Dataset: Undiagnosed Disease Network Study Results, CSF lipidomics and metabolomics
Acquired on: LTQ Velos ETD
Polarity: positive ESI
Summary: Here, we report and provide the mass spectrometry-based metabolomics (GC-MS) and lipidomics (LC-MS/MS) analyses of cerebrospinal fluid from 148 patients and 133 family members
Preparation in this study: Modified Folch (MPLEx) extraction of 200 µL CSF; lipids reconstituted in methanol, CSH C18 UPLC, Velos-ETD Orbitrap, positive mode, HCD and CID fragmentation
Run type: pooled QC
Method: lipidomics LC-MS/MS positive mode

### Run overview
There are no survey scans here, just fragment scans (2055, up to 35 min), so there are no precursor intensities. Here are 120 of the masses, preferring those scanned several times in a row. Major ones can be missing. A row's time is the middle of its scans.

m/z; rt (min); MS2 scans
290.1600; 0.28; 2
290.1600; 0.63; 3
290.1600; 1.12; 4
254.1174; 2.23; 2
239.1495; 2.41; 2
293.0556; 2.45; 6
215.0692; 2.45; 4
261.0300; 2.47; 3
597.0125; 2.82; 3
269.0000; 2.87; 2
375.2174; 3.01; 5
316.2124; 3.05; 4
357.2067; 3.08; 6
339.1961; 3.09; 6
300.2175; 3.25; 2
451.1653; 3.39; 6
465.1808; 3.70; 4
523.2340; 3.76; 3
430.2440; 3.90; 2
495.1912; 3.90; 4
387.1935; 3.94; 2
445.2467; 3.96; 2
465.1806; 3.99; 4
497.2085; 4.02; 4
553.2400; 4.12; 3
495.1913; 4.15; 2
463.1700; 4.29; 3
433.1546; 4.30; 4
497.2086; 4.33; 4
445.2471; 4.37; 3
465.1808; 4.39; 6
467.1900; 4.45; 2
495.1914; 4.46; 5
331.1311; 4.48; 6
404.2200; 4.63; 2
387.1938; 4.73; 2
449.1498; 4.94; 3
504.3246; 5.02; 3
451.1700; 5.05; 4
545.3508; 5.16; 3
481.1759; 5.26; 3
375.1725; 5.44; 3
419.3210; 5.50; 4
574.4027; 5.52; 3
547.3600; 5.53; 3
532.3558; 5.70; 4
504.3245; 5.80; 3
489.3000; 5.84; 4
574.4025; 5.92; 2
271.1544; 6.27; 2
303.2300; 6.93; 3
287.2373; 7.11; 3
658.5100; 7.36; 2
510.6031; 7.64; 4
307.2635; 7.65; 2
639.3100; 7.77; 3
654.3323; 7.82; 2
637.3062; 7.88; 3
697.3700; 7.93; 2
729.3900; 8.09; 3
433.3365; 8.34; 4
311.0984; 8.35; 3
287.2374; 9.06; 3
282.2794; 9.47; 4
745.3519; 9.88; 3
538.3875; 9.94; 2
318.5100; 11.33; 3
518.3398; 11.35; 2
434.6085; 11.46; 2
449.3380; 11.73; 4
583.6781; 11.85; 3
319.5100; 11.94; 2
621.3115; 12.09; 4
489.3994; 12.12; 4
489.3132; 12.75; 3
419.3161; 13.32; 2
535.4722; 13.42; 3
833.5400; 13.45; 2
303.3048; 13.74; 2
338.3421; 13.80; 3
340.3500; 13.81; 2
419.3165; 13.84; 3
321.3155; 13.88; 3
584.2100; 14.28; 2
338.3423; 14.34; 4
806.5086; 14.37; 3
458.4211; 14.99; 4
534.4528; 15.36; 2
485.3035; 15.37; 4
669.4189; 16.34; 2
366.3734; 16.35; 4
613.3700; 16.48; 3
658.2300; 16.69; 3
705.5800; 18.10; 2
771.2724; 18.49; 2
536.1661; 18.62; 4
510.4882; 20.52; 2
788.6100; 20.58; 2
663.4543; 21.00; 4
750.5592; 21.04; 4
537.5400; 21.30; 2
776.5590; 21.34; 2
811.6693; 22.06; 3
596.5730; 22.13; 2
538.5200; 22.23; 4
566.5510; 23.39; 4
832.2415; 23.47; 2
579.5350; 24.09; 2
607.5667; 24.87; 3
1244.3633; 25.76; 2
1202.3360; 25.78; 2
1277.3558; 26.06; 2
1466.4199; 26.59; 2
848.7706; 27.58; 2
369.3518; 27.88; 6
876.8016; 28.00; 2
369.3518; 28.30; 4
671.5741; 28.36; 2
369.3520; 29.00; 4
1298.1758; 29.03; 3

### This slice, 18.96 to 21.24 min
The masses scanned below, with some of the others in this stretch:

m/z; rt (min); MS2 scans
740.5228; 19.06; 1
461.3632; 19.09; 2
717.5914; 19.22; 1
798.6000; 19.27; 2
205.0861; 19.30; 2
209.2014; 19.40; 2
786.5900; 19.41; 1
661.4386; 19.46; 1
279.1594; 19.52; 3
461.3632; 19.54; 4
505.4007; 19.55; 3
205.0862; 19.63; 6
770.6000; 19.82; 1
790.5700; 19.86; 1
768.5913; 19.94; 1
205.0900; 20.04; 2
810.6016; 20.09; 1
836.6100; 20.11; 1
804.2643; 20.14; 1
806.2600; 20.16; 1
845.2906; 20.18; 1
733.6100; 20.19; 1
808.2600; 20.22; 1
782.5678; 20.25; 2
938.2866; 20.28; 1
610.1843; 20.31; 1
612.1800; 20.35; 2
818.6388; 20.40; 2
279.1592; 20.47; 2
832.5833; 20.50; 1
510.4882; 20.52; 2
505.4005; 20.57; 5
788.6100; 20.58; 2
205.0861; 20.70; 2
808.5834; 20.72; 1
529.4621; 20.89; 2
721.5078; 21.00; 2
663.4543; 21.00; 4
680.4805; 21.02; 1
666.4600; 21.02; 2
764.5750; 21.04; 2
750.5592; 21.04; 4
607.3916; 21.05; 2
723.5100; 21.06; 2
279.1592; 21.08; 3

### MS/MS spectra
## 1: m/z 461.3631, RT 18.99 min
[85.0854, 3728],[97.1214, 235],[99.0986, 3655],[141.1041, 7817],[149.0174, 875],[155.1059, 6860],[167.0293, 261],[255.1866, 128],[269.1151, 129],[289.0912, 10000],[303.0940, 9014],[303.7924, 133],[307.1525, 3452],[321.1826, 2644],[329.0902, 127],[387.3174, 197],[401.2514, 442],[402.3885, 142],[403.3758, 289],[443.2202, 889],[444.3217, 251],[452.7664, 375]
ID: The ion is C29H49O4+. A better scan would help confirm this. Some main peaks are unassigned, so the spectrum may be mixed.

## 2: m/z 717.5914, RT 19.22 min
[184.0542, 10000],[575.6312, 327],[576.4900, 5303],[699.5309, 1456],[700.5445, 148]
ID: Ion formula probably C40H82N2O6P+. A better scan would help confirm this. Some main peaks are unassigned, so the spectrum may be mixed.

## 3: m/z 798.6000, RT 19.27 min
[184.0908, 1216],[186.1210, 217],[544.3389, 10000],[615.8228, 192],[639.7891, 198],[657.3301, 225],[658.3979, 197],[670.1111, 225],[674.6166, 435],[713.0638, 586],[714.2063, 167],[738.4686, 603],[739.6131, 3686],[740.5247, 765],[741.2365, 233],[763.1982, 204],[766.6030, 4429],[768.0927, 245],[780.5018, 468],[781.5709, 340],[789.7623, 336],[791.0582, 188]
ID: The ion is C45H85NO8P+. A better scan would help confirm this.

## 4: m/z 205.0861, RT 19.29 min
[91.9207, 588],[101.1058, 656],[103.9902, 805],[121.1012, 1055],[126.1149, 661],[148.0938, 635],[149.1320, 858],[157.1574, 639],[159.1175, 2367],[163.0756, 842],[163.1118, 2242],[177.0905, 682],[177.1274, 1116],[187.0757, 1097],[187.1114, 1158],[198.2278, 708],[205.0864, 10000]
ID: Ion formula probably C12H13O3+.

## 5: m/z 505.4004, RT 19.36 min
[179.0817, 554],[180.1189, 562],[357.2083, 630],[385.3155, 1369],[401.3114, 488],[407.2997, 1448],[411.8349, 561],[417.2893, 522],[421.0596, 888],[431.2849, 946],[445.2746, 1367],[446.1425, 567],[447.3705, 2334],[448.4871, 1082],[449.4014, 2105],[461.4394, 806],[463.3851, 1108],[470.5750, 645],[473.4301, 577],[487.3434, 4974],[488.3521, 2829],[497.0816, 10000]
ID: Ion formula probably C30H53N2O4+. A better scan would help confirm this.

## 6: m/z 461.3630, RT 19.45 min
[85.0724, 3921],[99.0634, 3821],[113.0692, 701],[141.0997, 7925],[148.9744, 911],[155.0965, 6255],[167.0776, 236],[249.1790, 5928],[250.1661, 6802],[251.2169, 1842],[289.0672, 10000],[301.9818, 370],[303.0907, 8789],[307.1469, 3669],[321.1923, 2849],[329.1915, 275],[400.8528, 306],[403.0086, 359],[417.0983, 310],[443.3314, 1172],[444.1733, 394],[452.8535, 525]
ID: Ion formula probably C29H49O4+. A better scan would help confirm this. Some main peaks are unassigned, so the spectrum may be mixed.

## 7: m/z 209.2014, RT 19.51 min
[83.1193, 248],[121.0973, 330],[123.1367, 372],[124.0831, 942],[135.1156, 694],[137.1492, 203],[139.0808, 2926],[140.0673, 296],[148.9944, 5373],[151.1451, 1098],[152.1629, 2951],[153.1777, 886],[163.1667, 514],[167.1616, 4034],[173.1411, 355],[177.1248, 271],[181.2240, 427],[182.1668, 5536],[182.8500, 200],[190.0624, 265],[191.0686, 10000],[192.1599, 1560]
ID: The ion is C13H25N2+. A better scan would help confirm this.

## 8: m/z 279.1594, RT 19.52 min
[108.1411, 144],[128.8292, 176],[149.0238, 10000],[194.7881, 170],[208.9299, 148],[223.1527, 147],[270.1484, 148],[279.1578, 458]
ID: Likely formula C16H22O4 ([M+H]+, ion C16H23O4+). (p = 0.87). Class: Benzene and substituted derivatives.
Peak assignments:
- 149.0238 C8H5O3+ loss of C8H18O
- 279.1578 precursor

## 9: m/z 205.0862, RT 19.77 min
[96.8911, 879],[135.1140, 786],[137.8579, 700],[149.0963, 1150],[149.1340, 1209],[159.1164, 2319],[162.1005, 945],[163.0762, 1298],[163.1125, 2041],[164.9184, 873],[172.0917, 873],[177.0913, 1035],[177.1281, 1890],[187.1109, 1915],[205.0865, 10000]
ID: Ion formula probably C12H13O3+. A better scan would help confirm this.

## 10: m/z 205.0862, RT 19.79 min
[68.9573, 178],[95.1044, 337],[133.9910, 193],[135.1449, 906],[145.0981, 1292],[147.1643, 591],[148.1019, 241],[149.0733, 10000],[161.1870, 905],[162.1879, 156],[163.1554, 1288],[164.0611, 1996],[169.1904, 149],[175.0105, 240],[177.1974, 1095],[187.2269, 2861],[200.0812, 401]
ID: Ion formula probably C12H13O3+. A better scan would help confirm this. Some main peaks are unassigned, so the spectrum may be mixed.

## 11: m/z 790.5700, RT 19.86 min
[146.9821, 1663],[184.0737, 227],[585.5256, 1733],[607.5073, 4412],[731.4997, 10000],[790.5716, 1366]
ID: Likely formula C44H82NO7P ([M+Na]+, ion C44H82NNaO7P+). (p = 0.77). Class: Glycerophospholipids.
Peak assignments:
- 146.9821 C2H5NaO4P+
- 585.5256 C39H69O3+
- 731.4997 C41H73NaO7P+ loss of C3H9N
- 790.5716 precursor

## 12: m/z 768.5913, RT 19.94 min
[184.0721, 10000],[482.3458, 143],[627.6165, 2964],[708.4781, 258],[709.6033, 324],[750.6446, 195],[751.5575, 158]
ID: Ion formula probably C44H83NO7P+.

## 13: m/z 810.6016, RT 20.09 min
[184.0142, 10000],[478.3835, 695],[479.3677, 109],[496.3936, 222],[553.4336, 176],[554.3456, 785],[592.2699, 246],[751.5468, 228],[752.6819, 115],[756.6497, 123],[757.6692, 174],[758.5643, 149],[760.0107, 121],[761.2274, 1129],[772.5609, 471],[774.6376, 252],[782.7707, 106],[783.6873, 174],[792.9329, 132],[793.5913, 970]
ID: Ion formula probably C46H85NO8P+. (p = 0.79)

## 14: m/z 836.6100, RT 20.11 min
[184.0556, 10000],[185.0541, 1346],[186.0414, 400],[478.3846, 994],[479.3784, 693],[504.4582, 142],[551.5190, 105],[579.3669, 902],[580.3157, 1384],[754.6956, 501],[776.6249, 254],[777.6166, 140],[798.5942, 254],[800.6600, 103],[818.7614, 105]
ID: Ion formula probably C44H86NO13+. A better scan would help confirm this. Some main peaks are unassigned, so the spectrum may be mixed.

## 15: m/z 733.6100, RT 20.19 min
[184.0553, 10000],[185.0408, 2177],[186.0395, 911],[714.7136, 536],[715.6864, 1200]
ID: Ion formula probably C42H86O7P+. A better scan would help confirm this. Some main peaks are unassigned, so the spectrum may be mixed.

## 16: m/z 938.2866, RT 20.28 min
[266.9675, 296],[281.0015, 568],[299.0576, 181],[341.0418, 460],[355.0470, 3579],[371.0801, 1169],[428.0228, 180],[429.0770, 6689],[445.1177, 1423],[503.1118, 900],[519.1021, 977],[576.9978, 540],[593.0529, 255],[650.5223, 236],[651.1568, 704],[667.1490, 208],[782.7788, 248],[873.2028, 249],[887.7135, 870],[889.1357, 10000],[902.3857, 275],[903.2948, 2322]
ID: Reads as siloxane background ion. A better scan would help confirm this. (p = 0.93)

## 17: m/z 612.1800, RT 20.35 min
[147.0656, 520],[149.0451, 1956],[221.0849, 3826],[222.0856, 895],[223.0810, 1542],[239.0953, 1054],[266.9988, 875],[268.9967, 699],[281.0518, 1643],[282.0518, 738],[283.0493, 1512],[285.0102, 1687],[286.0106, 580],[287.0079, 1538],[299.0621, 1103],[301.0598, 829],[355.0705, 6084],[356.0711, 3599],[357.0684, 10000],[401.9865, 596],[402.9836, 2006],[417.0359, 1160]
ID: Small ions: 149.0451 C5H9O5+, 147.0656 C6H11O4+. No confident formula. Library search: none.

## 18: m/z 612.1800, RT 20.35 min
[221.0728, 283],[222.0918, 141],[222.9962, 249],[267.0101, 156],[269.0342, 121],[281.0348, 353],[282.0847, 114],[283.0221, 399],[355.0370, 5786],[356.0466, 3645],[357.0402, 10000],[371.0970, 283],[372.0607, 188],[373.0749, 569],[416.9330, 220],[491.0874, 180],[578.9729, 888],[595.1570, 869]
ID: Reads as siloxane background ion. A better scan would help confirm this. (p = 0.91)

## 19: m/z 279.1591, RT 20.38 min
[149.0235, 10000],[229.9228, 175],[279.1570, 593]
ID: Likely formula C16H22O4 ([M+H]+, ion C16H23O4+). A better scan would help confirm this. (p = 0.90).
Peak assignments:
- 149.0235 C8H5O3+ loss of C8H18O
- 279.1570 precursor

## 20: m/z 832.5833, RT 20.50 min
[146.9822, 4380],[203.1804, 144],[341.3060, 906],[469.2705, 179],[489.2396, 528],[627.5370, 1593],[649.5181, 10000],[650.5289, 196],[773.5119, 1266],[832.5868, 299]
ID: Tentatively the lipid PC 38:4 (C46H84NO8P, [M+Na]+). (p = 0.50).
Peak assignments:
- 146.9822 C2H5NaO4P+
- 341.3060 C21H41O3+
- 489.2396 C25H39NaO6P+
- 627.5370 C41H71O4+
- 773.5119 C43H75NaO8P+ loss of C3H9N
- 832.5868 precursor

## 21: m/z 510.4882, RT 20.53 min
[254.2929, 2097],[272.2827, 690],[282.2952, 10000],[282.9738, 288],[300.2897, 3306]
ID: Ion formula probably C32H64NO3+. Some main peaks are unassigned, so the spectrum may be mixed.

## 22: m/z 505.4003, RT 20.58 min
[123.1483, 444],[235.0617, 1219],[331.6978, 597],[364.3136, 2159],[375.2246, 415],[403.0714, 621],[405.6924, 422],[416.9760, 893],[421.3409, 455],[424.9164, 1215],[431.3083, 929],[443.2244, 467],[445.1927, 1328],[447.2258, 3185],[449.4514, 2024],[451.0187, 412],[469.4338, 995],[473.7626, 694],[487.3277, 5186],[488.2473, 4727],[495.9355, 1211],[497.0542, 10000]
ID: Ion formula probably C30H53N2O4+. A better scan would help confirm this. Some main peaks are unassigned, so the spectrum may be mixed.

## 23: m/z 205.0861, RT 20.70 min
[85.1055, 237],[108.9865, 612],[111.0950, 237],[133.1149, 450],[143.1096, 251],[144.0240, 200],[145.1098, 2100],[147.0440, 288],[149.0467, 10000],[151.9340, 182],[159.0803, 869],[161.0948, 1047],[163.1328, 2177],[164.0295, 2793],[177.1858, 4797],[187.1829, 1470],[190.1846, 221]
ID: Ion formula probably C12H13O3+. Some main peaks are unassigned, so the spectrum may be mixed.

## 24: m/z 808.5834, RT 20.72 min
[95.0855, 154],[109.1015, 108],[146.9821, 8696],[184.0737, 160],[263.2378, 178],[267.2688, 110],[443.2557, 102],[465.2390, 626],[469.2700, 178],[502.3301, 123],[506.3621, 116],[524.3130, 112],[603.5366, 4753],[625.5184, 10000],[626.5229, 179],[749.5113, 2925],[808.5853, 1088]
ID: Ion formula probably C44H84NNaO8P+. (p = 0.64).
Peak assignments:
- 146.9821 C2H5NaO4P+
- 465.2390 C23H39NaO6P+
- 603.5366 C39H71O4+
- 749.5113 C41H75NaO8P+ loss of C3H9N
- 808.5853 precursor

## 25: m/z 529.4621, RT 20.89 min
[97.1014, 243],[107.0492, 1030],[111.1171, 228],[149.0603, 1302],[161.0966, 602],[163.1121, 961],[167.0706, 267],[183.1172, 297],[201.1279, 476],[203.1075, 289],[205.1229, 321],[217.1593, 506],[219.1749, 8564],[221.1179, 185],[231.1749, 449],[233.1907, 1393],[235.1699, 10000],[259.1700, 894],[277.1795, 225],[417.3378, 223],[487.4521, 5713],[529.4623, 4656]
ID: Ion formula probably C35H61O3+. (p = 0.69).
Peak assignments:
- 107.0492 C7H7O+
- 149.0603 C9H9O2+
- 161.0966 C11H13O+
- 163.1121 C11H15O+
- 201.1279 C14H17O+
- 217.1593 C15H21O+
- 219.1749 C15H23O+
- 231.1749 C16H23O+
- 233.1907 C16H25O+
- 235.1699 C15H23O2+
- 259.1700 C17H23O2+
- 487.4521 C33H59O2+ loss of C2H2O
- 529.4623 precursor

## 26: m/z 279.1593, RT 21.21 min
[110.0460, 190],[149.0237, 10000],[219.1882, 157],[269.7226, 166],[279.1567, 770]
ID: Likely formula C16H22O4 ([M+H]+, ion C16H23O4+). (p = 0.78).
Peak assignments:
- 149.0237 C8H5O3+ loss of C8H18O
- 279.1567 precursor
Structure candidates for C16H22O4 [M+H]+, most likely first:
- 30% Dibutyl phthalate, CCCCOC(=O)c1ccccc1C(=O)OCCCC
- 8% Diisobutyl phthalate, CC(C)COC(=O)c1ccccc1C(=O)OCC(C)C
- 7% Octyl hydrogen phthalate, CCCCCCCCOC(=O)c1ccccc1C(=O)O
- 55% not listed

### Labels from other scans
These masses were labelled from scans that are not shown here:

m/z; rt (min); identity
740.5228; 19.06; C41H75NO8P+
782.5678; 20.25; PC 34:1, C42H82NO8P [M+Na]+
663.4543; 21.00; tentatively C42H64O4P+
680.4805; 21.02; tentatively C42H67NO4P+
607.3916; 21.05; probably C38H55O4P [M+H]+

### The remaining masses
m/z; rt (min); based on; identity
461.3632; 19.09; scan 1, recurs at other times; probably C29H49O4+ (the spectrum may be mixed) (perhaps background, or a peak's tail)
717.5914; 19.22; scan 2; tentatively C40H82N2O6P+ (the spectrum may be mixed)
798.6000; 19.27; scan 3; probably C45H85NO8P+
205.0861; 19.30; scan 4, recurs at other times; tentatively C12H13O3+ (perhaps background, or a peak's tail)
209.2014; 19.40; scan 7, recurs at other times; probably C13H25N2+ (perhaps background, or a peak's tail)
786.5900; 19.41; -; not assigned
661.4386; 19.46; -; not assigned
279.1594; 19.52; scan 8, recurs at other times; probably C16H22O4 [M+H]+ (perhaps background, or a peak's tail)
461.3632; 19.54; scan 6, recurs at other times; tentatively C29H49O4+ (the spectrum may be mixed) (perhaps background, or a peak's tail)
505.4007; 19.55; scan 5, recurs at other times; tentatively C30H53N2O4+ (perhaps background, or a peak's tail)
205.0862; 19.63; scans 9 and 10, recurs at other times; tentatively C12H13O3+ (perhaps background, or a peak's tail)
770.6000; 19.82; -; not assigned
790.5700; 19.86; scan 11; probably C44H82NO7P [M+Na]+
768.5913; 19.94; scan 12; tentatively C44H83NO7P+
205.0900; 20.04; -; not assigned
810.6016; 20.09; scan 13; tentatively C46H85NO8P+
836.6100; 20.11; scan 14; tentatively C44H86NO13+ (the spectrum may be mixed)
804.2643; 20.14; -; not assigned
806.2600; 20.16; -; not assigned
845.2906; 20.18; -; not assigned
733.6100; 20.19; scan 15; tentatively C42H86O7P+ (the spectrum may be mixed)
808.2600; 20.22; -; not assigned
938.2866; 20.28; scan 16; probably a siloxane background ion
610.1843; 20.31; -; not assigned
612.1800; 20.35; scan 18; probably a siloxane background ion
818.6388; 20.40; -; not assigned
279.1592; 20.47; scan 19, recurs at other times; probably C16H22O4 [M+H]+ (perhaps background, or a peak's tail)
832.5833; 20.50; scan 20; tentatively PC 38:4, C46H84NO8P [M+Na]+
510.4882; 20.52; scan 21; tentatively C32H64NO3+ (the spectrum may be mixed)
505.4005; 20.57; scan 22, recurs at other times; tentatively C30H53N2O4+ (the spectrum may be mixed) (perhaps background, or a peak's tail)
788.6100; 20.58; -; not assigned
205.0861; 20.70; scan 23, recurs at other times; tentatively C12H13O3+ (the spectrum may be mixed) (perhaps background, or a peak's tail)
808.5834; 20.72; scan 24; tentatively C44H84NNaO8P+
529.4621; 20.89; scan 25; tentatively C35H61O3+
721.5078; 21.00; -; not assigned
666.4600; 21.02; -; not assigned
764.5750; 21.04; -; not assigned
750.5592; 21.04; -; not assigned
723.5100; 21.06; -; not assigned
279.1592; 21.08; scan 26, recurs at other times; probably C16H22O4 [M+H]+ (perhaps background, or a peak's tail)